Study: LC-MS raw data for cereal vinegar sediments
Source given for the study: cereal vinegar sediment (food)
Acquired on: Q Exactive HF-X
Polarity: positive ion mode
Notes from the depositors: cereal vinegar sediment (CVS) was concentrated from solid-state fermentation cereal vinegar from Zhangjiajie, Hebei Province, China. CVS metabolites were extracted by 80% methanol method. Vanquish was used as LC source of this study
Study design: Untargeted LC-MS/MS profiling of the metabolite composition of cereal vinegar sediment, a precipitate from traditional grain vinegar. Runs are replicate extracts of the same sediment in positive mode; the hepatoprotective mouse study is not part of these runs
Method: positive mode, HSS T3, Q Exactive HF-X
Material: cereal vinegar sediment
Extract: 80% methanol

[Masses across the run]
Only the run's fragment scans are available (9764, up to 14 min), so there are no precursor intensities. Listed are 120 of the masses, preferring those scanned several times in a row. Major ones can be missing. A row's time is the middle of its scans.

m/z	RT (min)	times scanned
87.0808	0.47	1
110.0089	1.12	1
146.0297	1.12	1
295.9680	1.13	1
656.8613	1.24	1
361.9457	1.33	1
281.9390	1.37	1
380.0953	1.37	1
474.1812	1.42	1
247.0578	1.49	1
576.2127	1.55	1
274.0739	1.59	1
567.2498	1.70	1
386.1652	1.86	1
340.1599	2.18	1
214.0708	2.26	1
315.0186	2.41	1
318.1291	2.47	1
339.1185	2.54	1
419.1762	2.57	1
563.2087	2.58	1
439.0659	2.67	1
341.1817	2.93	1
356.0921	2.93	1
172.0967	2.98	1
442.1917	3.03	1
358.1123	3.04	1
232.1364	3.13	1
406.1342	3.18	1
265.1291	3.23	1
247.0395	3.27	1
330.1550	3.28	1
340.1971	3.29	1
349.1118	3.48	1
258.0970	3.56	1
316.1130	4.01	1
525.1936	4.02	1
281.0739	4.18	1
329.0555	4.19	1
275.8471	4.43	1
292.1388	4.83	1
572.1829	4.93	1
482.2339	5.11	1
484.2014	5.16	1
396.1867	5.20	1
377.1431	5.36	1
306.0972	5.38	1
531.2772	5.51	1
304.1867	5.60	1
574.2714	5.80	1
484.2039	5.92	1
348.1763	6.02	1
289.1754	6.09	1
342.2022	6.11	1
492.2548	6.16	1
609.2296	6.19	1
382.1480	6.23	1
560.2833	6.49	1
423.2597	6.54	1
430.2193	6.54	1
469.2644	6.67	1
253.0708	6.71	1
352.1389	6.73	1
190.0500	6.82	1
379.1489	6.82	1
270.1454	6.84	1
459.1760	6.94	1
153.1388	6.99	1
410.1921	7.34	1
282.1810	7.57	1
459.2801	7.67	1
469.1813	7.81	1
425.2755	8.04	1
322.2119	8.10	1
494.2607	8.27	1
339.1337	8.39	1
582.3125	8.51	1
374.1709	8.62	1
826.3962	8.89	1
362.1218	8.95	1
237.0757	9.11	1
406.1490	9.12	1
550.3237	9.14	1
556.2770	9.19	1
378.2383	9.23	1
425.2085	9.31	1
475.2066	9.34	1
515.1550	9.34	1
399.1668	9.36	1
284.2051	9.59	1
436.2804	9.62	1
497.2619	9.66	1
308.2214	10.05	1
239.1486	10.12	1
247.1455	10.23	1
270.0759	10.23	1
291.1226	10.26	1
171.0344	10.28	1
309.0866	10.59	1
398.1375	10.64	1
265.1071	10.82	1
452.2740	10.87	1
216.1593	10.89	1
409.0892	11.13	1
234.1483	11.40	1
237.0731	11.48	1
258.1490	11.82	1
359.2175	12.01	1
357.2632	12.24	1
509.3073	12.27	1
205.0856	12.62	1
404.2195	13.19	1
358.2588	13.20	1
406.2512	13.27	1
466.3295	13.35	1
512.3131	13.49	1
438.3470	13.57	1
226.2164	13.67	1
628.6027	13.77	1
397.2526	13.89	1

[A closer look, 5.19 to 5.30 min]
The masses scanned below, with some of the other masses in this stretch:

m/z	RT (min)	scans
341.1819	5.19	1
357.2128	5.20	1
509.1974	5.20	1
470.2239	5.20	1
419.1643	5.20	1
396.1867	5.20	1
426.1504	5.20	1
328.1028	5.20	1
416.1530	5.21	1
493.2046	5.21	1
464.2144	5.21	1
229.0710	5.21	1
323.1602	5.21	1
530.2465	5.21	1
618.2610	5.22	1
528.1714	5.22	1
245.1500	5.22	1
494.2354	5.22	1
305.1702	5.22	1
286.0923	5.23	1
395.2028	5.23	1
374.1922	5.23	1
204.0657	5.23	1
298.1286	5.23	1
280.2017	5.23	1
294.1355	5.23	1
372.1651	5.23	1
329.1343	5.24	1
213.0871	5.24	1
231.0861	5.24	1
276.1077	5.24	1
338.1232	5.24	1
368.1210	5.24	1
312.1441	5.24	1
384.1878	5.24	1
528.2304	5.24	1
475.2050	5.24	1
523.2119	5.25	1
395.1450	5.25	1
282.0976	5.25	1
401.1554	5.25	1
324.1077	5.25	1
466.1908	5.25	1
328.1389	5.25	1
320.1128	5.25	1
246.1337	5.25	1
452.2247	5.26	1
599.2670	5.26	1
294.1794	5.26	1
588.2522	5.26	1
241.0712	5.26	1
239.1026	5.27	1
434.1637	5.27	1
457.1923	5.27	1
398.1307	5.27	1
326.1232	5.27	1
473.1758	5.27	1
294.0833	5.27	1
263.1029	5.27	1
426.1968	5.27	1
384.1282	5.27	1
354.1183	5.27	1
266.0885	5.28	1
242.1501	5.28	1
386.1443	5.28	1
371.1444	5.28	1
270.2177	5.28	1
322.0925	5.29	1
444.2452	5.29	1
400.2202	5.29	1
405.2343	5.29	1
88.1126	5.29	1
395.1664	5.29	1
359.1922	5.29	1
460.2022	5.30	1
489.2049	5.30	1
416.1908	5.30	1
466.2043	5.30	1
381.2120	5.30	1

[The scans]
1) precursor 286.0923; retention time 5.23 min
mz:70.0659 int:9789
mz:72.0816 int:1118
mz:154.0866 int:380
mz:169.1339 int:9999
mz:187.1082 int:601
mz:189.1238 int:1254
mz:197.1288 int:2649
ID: By mass alone: 72.0816 C4H10N+, 70.0659 C4H8N+. Often a marker: 70.0659 (proline immonium); isomers are possible. No formula scored well. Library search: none.

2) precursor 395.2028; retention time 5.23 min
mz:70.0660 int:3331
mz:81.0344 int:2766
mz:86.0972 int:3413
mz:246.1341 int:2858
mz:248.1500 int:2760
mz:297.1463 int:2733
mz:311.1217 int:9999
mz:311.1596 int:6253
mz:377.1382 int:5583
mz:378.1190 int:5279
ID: By mass alone: 86.0972 C5H12N+, 81.0344 C5H5O+, 70.0660 C4H8N+. Often a marker: 86.0972 (leucine or isoleucine immonium), 70.0660 (proline immonium); isomers are possible. No formula scored well. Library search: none.

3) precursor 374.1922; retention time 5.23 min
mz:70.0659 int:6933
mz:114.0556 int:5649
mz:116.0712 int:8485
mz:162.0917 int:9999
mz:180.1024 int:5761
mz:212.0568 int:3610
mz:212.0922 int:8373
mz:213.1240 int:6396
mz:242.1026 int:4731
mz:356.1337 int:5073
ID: The ion is C16H28N3O7+. This ion alone may not settle the call.
Assigned peaks: 242.1026 = C11H16NO5+; 213.1240 = C10H17N2O3+; 212.0922 = C10H14NO4+; 212.0568 = C9H10NO5+; 180.1024 = C10H14NO2+; 162.0917 = C10H12NO+; 116.0712 = C5H10NO2+; 114.0556 = C5H8NO2+; 70.0659 = C4H8N+

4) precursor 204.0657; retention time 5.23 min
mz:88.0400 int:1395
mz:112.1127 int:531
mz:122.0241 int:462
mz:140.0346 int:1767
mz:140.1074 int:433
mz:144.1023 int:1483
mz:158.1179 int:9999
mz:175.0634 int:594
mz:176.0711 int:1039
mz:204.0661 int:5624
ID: Best ion formula, uncertain: C11H10NO3+. This spectrum alone may not be enough to confirm it. Much of the strong signal is not assigned to this ion.

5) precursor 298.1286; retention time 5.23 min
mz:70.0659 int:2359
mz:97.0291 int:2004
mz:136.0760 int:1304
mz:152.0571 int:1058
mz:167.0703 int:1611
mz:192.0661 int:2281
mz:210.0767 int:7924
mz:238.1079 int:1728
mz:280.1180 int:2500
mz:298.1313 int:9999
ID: Best ion formula, uncertain: C14H20NO6+.
Assigned peaks: 298.1313 = C14H20NO6+ precursor; 238.1079 = C12H16NO4+ loss of C2H4O2; 210.0767 = C10H12NO4+ loss of C4H8O2; 192.0661 = C10H10NO3+; 167.0703 = C9H11O3+; 136.0760 = C8H10NO+; 97.0291 = C5H5O2+; 70.0659 = C4H8N+

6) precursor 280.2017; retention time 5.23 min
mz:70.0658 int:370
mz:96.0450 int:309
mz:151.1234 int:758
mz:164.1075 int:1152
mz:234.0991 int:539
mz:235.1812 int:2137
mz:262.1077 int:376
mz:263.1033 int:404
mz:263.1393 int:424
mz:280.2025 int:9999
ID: Neutral losses: CH3NO to 235.1812. By mass alone: 164.1075 C10H14NO+, 151.1234 C9H15N2+, 96.0450 C5H6NO+, 70.0658 C4H8N+. Often a marker: 70.0658 (proline immonium); isomers are possible. Candidate ion formulas, none certain: C15H26N3O2+, score 0.41. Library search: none.

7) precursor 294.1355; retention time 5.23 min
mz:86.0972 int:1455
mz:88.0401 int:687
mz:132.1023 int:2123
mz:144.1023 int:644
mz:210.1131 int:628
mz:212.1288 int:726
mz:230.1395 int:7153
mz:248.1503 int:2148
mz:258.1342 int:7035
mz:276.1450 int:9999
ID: By mass alone: 144.1023 C7H14NO2+, 132.1023 C6H14NO2+, 88.0401 C3H6NO2+, 86.0972 C5H12N+. No formula scored well. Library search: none.

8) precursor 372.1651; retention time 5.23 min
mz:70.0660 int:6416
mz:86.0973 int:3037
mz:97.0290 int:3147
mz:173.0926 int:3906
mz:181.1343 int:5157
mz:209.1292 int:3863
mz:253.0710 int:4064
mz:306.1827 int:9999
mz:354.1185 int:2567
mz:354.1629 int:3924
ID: By mass alone: 173.0926 C7H13N2O3+, 97.0290 C5H5O2+, 86.0973 C5H12N+, 70.0660 C4H8N+. Often a marker: 86.0973 (leucine or isoleucine immonium), 70.0660 (proline immonium); isomers are possible. No formula scored well. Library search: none.

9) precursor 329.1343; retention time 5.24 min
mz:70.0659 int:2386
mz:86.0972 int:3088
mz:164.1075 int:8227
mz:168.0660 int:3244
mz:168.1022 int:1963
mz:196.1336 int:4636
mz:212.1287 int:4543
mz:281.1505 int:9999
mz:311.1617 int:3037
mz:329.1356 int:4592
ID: Best ion formula, uncertain: C14H21N2O7+.
Assigned peaks: 329.1356 = C14H21N2O7+ precursor; 212.1287 = C11H18NO3+; 196.1336 = C11H18NO2+; 168.1022 = C9H14NO2+; 168.0660 = C8H10NO3+; 164.1075 = C10H14NO+; 86.0972 = C5H12N+; 70.0659 = C4H8N+

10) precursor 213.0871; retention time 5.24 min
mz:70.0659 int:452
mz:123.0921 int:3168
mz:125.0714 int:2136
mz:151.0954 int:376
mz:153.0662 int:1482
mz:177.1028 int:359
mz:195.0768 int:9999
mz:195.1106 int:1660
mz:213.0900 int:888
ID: The ion is C9H13N2O4+.
Assigned peaks: 213.0900 = C9H13N2O4+ precursor; 195.0768 = C9H11N2O3+ loss of H2O; 153.0662 = C7H9N2O2+ loss of C2H4O2; 125.0714 = C6H9N2O+ loss of C3H4O3; 123.0921 = C7H11N2+ loss of C2H2O4; 70.0659 = C4H8N+

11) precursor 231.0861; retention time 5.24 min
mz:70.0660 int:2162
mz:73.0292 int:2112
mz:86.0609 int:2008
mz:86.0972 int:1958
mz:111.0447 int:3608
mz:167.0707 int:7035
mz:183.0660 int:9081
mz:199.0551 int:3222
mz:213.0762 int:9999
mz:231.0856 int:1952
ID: Neutral losses: H2O to 213.0762, CH2O2 + H2O to 167.0707. By mass alone: 111.0447 C6H7O2+, 86.0609 C4H8NO+, 73.0292 C3H5O2+, 70.0660 C4H8N+. Often a marker: 70.0660 (proline immonium); isomers are possible. No formula scored well. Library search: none.

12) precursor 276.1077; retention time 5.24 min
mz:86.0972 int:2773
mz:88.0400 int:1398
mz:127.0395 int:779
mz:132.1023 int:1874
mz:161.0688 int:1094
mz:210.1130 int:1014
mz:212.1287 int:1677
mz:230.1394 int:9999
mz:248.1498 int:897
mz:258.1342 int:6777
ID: Best ion formula, uncertain: C11H18NO7+. May be an in-source fragment. Much of the strong signal is not assigned to this ion.

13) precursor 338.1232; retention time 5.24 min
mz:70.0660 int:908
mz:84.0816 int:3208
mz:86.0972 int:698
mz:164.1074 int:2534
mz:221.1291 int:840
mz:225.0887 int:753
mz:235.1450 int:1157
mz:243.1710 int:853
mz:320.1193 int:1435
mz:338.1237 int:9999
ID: By mass alone: 164.1074 C10H14NO+, 86.0972 C5H12N+, 84.0816 C5H10N+, 70.0660 C4H8N+. Often a marker: 86.0972 (leucine or isoleucine immonium), 84.0816 (lysine or pipecolate immonium), 70.0660 (proline immonium); isomers are possible. No formula scored well. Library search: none.

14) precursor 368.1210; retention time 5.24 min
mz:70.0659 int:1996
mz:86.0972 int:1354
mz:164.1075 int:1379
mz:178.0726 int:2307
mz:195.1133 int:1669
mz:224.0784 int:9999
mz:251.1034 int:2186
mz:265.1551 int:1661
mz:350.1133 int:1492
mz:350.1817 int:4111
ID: Neutral losses: H2O to 350.1133. By mass alone: 164.1075 C10H14NO+, 86.0972 C5H12N+, 70.0659 C4H8N+. Often a marker: 70.0659 (proline immonium); isomers are possible. No formula scored well. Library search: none.

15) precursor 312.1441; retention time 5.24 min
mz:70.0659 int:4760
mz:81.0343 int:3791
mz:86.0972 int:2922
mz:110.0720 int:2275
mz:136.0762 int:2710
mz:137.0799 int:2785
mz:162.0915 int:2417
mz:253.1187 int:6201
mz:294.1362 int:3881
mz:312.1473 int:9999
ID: Neutral losses: H2O to 294.1362. By mass alone: 136.0762 C8H10NO+, 110.0720 C5H8N3+, 86.0972 C5H12N+, 81.0343 C5H5O+, 70.0659 C4H8N+. Often a marker: 136.0762 (tyrosine immonium), 110.0720 (histidine immonium), 86.0972 (leucine or isoleucine immonium); isomers are possible. No formula scored well. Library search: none.

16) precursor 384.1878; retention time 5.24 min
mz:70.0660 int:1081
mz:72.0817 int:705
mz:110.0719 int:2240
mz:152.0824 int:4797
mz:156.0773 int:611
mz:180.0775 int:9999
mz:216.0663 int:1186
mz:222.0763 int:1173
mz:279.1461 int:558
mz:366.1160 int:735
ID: Best ion formula, uncertain: C16H26N5O6+.
Assigned peaks: 279.1461 = C13H19N4O3+; 222.0763 = C11H12NO4+; 180.0775 = C8H10N3O2+; 156.0773 = C6H10N3O2+; 152.0824 = C7H10N3O+; 110.0719 = C5H8N3+; 72.0817 = C4H10N+; 70.0660 = C4H8N+

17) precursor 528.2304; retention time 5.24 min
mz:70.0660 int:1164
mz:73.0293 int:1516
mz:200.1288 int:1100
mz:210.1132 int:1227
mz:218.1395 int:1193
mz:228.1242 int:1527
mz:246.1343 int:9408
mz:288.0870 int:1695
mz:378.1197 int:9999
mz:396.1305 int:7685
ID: By mass alone: 73.0293 C3H5O2+, 70.0660 C4H8N+. No formula scored well. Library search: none.

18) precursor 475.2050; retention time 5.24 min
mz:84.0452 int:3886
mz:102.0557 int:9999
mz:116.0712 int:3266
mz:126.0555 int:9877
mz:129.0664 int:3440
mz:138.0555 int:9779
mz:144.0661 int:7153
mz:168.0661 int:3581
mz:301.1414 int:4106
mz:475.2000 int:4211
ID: The ion is C19H31N4O10+.
Ranked candidates: 0.23 (NAM)-Aq, CC(=O)NC1C(O)OC(CO)C(O)C1OC(C)C(=O)NC(C)C(=O)NC(CCC(=O)O)C(N)=O as [M+H-H2O]+; 0.08 CC(=O)NC1C2OCC(O2)C(O)C1OC(C)C(=O)NC(C)C(=O)NC(CCC(=O)O)C(N)=O as [M+H]+ (in silico); 0.03 CC(=O)NC(C=O)C(OC(C)C(=O)NC(C)C(=O)NC(CCC(=O)O)C(N)=O)C(O)C(O)CO as [M+H-H2O]+; 0.66 other
Assigned peaks: 475.2000 = C19H31N4O10+ precursor; 301.1414 = C13H21N2O6+; 168.0661 = C8H10NO3+; 144.0661 = C6H10NO3+; 138.0555 = C7H8NO2+; 129.0664 = C5H9N2O2+; 126.0555 = C6H8NO2+; 116.0712 = C5H10NO2+; 102.0557 = C4H8NO2+; 84.0452 = C4H6NO+

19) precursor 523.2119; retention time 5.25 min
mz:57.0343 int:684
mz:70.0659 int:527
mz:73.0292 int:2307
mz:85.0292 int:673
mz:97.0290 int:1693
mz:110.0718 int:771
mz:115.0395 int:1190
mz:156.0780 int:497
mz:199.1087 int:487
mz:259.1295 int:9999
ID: By mass alone: 115.0395 C5H7O3+, 110.0718 C5H8N3+, 97.0290 C5H5O2+, 85.0292 C4H5O2+, 73.0292 C3H5O2+, 70.0659 C4H8N+, 57.0343 C3H5O+. No formula scored well. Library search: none.

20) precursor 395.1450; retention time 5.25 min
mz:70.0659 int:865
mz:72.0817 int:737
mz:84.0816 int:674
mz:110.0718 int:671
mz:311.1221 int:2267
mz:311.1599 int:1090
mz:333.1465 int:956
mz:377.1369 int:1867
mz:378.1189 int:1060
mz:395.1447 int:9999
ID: Best ion formula, uncertain: C18H23N2O8+.
Assigned peaks: 395.1447 = C18H23N2O8+ precursor; 378.1189 = C18H20NO8+ loss of NH3; 377.1369 = C18H21N2O7+ loss of H2O; 333.1465 = C17H21N2O5+ loss of CH2O3; 84.0816 = C5H10N+; 72.0817 = C4H10N+; 70.0659 = C4H8N+

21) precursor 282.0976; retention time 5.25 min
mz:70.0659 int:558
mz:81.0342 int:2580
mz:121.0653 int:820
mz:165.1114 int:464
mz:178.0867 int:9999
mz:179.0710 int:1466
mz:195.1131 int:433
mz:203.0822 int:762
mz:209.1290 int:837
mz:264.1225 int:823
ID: Best ion formula, uncertain: C13H16NO6+. A better scan would help confirm this.
Assigned peaks: 179.0710 = C10H11O3+; 178.0867 = C10H12NO2+; 121.0653 = C8H9O+; 81.0342 = C5H5O+; 70.0659 = C4H8N+

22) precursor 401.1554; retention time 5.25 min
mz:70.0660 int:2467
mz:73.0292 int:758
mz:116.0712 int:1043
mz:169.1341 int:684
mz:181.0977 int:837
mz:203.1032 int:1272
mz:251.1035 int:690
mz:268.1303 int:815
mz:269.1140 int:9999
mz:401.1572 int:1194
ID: Neutral losses: C5H8O4 to 269.1140. Candidate ion formulas, none certain: C17H25N2O9+, score 0.82. If right, neutral C17H24N2O9, [M+H]+. Assuming C17H25N2O9+: peaks explained: 269.1140 C12H17N2O5+, 251.1035 C12H15N2O4+, 203.1032 C8H15N2O4+, 181.0977 C9H13N2O2+, 169.1341 C9H17N2O+, 116.0712 C5H10NO2+, 73.0292 C3H5O2+, 70.0660 C4H8N+. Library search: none.

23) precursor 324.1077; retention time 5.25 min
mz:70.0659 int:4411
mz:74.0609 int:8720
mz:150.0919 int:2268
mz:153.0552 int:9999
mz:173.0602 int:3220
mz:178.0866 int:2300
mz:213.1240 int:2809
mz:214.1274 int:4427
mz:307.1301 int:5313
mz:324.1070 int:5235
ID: Best ion formula, uncertain: C15H18NO7+.
Assigned peaks: 324.1070 = C15H18NO7+ precursor; 178.0866 = C10H12NO2+; 173.0602 = C11H9O2+; 153.0552 = C8H9O3+; 150.0919 = C9H12NO+; 74.0609 = C3H8NO+; 70.0659 = C4H8N+

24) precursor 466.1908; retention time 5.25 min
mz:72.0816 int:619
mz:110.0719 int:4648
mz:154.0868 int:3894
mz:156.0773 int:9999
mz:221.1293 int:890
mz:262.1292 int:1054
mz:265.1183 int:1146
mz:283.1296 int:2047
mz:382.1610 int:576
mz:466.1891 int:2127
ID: By mass alone: 156.0773 C6H10N3O2+, 154.0868 C8H12NO2+, 110.0719 C5H8N3+, 72.0816 C4H10N+. Often a marker: 110.0719 (histidine immonium); isomers are possible. No formula scored well. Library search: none.

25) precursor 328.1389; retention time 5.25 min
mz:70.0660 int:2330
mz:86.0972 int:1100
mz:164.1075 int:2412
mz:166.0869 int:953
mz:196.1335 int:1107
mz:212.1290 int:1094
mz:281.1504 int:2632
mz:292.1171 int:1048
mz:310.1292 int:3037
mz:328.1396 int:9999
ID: Best ion formula, uncertain: C15H22NO7+.
Assigned peaks: 328.1396 = C15H22NO7+ precursor; 310.1292 = C15H20NO6+ loss of H2O; 212.1290 = C11H18NO3+; 196.1335 = C11H18NO2+; 166.0869 = C9H12NO2+; 164.1075 = C10H14NO+; 86.0972 = C5H12N+; 70.0660 = C4H8N+

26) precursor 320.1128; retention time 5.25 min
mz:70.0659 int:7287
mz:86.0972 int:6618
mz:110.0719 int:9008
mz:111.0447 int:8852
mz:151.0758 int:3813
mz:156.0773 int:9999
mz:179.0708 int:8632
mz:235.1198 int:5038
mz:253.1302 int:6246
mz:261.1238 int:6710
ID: By mass alone: 156.0773 C6H10N3O2+, 111.0447 C6H7O2+, 110.0719 C5H8N3+, 86.0972 C5H12N+, 70.0659 C4H8N+. Often a marker: 110.0719 (histidine immonium), 86.0972 (leucine or isoleucine immonium), 70.0659 (proline immonium); isomers are possible. No formula scored well. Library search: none.

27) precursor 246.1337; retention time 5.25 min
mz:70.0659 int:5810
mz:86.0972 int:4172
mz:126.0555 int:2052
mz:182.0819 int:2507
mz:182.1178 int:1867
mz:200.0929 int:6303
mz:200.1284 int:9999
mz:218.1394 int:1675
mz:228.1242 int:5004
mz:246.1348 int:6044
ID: The ion is C11H20NO5+.
Assigned peaks: 246.1348 = C11H20NO5+ precursor; 228.1242 = C11H18NO4+ loss of H2O; 218.1394 = C10H20NO4+ loss of CO; 200.1284 = C10H18NO3+ loss of CH2O2; 200.0929 = C9H14NO4+ loss of C2H6O; 182.1178 = C10H16NO2+ loss of CH2O2 + H2O; 182.0819 = C9H12NO3+; 126.0555 = C6H8NO2+; 86.0972 = C5H12N+; 70.0659 = C4H8N+

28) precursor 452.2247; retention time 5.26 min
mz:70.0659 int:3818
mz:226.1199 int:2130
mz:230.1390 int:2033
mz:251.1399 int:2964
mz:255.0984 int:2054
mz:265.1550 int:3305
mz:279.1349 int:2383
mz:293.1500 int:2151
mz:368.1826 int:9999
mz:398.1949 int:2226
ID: Neutral losses: 3 H2O to 398.1949. By mass alone: 70.0659 C4H8N+. Often a marker: 70.0659 (proline immonium); isomers are possible. No formula scored well. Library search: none.

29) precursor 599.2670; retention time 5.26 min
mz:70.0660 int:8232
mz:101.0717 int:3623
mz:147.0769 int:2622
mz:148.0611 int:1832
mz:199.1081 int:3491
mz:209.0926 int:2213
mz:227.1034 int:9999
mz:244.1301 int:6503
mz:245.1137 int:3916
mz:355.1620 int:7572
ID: Likely formula C25H38N6O11 ([M+H]+, ion C25H39N6O11+).
Assigned peaks: 245.1137 = C10H17N2O5+; 244.1301 = C10H18N3O4+; 227.1034 = C10H15N2O4+; 209.0926 = C10H13N2O3+; 199.1081 = C9H15N2O3+; 148.0611 = C5H10NO4+; 147.0769 = C5H11N2O3+; 101.0717 = C4H9N2O+; 70.0660 = C4H8N+

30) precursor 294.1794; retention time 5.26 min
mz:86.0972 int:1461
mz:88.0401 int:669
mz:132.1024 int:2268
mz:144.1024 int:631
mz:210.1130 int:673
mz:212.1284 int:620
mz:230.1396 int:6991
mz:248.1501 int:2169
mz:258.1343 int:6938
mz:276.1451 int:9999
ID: Likely formula C15H23N3O3 ([M+H]+, ion C15H24N3O3+).

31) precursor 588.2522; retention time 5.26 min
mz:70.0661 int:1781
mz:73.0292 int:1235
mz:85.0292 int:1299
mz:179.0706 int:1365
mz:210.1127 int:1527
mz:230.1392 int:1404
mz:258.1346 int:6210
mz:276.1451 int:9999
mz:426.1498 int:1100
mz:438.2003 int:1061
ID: By mass alone: 85.0292 C4H5O2+, 73.0292 C3H5O2+. Candidate ion formulas, none certain: C22H43N3O13P+, score 0.29. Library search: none.

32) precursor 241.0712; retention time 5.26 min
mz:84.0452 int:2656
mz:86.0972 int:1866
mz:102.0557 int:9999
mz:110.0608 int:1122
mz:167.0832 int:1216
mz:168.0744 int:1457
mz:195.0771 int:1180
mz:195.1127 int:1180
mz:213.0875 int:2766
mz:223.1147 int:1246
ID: By mass alone: 110.0608 C6H8NO+, 102.0557 C4H8NO2+, 84.0452 C4H6NO+. Often a marker: 84.0452 (glutamate or glutamine fragment); isomers are possible. No formula scored well. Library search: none.

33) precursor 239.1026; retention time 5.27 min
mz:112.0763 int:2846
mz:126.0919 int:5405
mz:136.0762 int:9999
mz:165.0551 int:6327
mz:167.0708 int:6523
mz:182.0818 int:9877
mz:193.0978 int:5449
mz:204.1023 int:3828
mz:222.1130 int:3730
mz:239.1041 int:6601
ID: The ion is C11H15N2O4+.
Assigned peaks: 239.1041 = C11H15N2O4+ precursor; 193.0978 = C10H13N2O2+ loss of CH2O2; 182.0818 = C9H12NO3+ loss of C2H3NO; 167.0708 = C9H11O3+ loss of C2H4N2O; 165.0551 = C9H9O3+ loss of C2H6N2O; 136.0762 = C8H10NO+; 126.0919 = C7H12NO+; 112.0763 = C6H10NO+

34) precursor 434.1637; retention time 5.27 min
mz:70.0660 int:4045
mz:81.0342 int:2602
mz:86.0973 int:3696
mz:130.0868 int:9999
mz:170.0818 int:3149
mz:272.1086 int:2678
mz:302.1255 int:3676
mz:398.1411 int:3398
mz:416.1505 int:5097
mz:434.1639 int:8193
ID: By mass alone: 170.0818 C8H12NO3+, 130.0868 C6H12NO2+, 86.0973 C5H12N+, 81.0342 C5H5O+, 70.0660 C4H8N+. Often a marker: 86.0973 (leucine or isoleucine immonium), 70.0660 (proline immonium); isomers are possible. No formula scored well. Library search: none.

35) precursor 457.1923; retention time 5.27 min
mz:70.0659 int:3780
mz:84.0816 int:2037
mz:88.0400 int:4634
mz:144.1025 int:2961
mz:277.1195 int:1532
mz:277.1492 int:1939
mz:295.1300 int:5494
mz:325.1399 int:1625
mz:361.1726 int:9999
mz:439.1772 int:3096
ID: By mass alone: 144.1025 C7H14NO2+, 88.0400 C3H6NO2+, 84.0816 C5H10N+, 70.0659 C4H8N+. Often a marker: 84.0816 (lysine or pipecolate immonium), 70.0659 (proline immonium); isomers are possible. Candidate ion formulas, none certain: C19H29N4O9+, score 0.12. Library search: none.

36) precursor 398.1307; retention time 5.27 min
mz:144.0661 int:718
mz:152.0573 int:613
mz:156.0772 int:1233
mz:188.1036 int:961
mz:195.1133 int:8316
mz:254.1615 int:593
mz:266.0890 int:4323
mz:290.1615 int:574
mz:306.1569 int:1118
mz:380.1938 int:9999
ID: Neutral losses: C5H8O4 to 266.0890. By mass alone: 156.0772 C6H10N3O2+, 144.0661 C6H10NO3+. No formula scored well. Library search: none.

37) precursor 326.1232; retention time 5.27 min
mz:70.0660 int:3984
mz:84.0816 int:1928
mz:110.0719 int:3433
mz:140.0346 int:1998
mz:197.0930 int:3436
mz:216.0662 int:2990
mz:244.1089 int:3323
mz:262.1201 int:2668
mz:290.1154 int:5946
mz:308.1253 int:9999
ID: By mass alone: 140.0346 C6H6NO3+, 110.0719 C5H8N3+, 84.0816 C5H10N+, 70.0660 C4H8N+. Often a marker: 110.0719 (histidine immonium), 84.0816 (lysine or pipecolate immonium), 70.0660 (proline immonium); isomers are possible. No formula scored well. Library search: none.

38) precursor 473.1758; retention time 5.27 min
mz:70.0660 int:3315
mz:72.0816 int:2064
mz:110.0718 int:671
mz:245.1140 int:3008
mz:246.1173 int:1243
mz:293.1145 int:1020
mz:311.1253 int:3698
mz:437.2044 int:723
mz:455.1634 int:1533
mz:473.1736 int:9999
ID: Neutral losses: C6H10O5 to 311.1253, C6H12O6 to 293.1145. Candidate ion formulas, none certain: C20H29N2O11+, score 0.70. If right, neutral C20H28N2O11, [M+H]+. Assuming C20H29N2O11+: assigned ions: 311.1253 C14H19N2O6+, 293.1145 C14H17N2O5+, 245.1140 C10H17N2O5+, 72.0816 C4H10N+, 70.0660 C4H8N+. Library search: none.

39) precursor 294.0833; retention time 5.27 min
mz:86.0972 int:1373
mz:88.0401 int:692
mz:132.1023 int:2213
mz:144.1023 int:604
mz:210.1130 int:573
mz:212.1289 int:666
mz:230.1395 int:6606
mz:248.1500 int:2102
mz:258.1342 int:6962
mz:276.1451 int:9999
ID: By mass alone: 132.1023 C6H14NO2+, 88.0401 C3H6NO2+, 86.0972 C5H12N+. No formula scored well. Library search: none.

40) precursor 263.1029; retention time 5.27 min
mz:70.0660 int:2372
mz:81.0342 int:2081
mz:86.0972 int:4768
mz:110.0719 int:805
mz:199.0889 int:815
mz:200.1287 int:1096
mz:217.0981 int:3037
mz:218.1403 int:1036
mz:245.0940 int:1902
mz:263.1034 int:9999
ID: Best ion formula, uncertain: C13H15N2O4+. A better scan would help confirm this.
Assigned peaks: 263.1034 = C13H15N2O4+ precursor; 245.0940 = C13H13N2O3+ loss of H2O; 217.0981 = C12H13N2O2+ loss of CH2O2; 81.0342 = C5H5O+; 70.0660 = C4H8N+

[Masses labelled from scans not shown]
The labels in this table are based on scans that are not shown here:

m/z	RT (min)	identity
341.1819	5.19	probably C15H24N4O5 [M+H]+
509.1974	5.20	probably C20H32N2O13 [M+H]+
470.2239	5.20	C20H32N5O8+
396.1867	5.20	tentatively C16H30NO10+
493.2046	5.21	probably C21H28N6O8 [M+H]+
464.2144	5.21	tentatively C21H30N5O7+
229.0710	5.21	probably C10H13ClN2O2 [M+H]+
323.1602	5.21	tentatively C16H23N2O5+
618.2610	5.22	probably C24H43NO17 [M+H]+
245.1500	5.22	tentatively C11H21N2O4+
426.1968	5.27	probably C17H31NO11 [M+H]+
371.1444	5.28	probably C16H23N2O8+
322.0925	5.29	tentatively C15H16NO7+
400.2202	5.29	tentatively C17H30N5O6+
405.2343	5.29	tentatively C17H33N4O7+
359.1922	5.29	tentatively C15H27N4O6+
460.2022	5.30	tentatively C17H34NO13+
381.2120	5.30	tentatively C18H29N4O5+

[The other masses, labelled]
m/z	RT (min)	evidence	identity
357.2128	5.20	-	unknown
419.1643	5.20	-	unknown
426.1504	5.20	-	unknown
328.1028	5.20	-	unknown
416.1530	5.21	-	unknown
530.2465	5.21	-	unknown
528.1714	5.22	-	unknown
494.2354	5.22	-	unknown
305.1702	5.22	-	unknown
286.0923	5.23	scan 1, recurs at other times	unknown (perhaps background, or a peak's tail)
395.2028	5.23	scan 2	unknown
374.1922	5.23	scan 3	probably C16H28N3O7+
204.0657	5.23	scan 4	tentatively C11H10NO3+ (the spectrum may be mixed)
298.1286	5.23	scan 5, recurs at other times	tentatively C14H20NO6+ (perhaps background, or a peak's tail)
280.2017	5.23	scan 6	unknown
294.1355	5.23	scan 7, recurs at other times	unknown (perhaps background, or a peak's tail)
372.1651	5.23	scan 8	unknown
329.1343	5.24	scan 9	tentatively C14H21N2O7+
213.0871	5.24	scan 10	C9H13N2O4+
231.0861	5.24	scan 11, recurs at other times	unknown (perhaps background, or a peak's tail)
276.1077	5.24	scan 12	tentatively C11H18NO7+ (the spectrum may be mixed)
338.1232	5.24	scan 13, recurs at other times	unknown (perhaps background, or a peak's tail)
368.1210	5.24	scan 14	unknown
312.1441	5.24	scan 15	unknown
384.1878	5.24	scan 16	tentatively C16H26N5O6+
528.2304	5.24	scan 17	unknown
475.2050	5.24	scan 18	C19H31N4O10+
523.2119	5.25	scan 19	unknown
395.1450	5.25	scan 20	tentatively C18H23N2O8+
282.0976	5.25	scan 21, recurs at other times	tentatively C13H16NO6+ (perhaps background, or a peak's tail)
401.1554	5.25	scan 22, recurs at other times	unknown (perhaps background, or a peak's tail)
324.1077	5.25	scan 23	tentatively C15H18NO7+
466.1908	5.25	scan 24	unknown
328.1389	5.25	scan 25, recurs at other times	tentatively C15H22NO7+ (perhaps background, or a peak's tail)
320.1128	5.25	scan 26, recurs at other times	unknown (perhaps background, or a peak's tail)
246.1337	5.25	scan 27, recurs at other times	C11H20NO5+ (perhaps background, or a peak's tail)
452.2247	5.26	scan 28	unknown
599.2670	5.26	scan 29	probably C25H38N6O11 [M+H]+
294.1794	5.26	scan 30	probably C15H23N3O3 [M+H]+
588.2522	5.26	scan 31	unknown
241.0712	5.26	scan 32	unknown
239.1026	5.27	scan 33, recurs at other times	C11H15N2O4+ (perhaps background, or a peak's tail)
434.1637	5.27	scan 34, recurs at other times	unknown (perhaps background, or a peak's tail)
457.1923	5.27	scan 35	unknown
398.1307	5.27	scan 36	unknown
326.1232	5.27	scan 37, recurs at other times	unknown (perhaps background, or a peak's tail)
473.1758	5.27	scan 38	unknown
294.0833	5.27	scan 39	unknown
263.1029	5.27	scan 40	tentatively C13H15N2O4+
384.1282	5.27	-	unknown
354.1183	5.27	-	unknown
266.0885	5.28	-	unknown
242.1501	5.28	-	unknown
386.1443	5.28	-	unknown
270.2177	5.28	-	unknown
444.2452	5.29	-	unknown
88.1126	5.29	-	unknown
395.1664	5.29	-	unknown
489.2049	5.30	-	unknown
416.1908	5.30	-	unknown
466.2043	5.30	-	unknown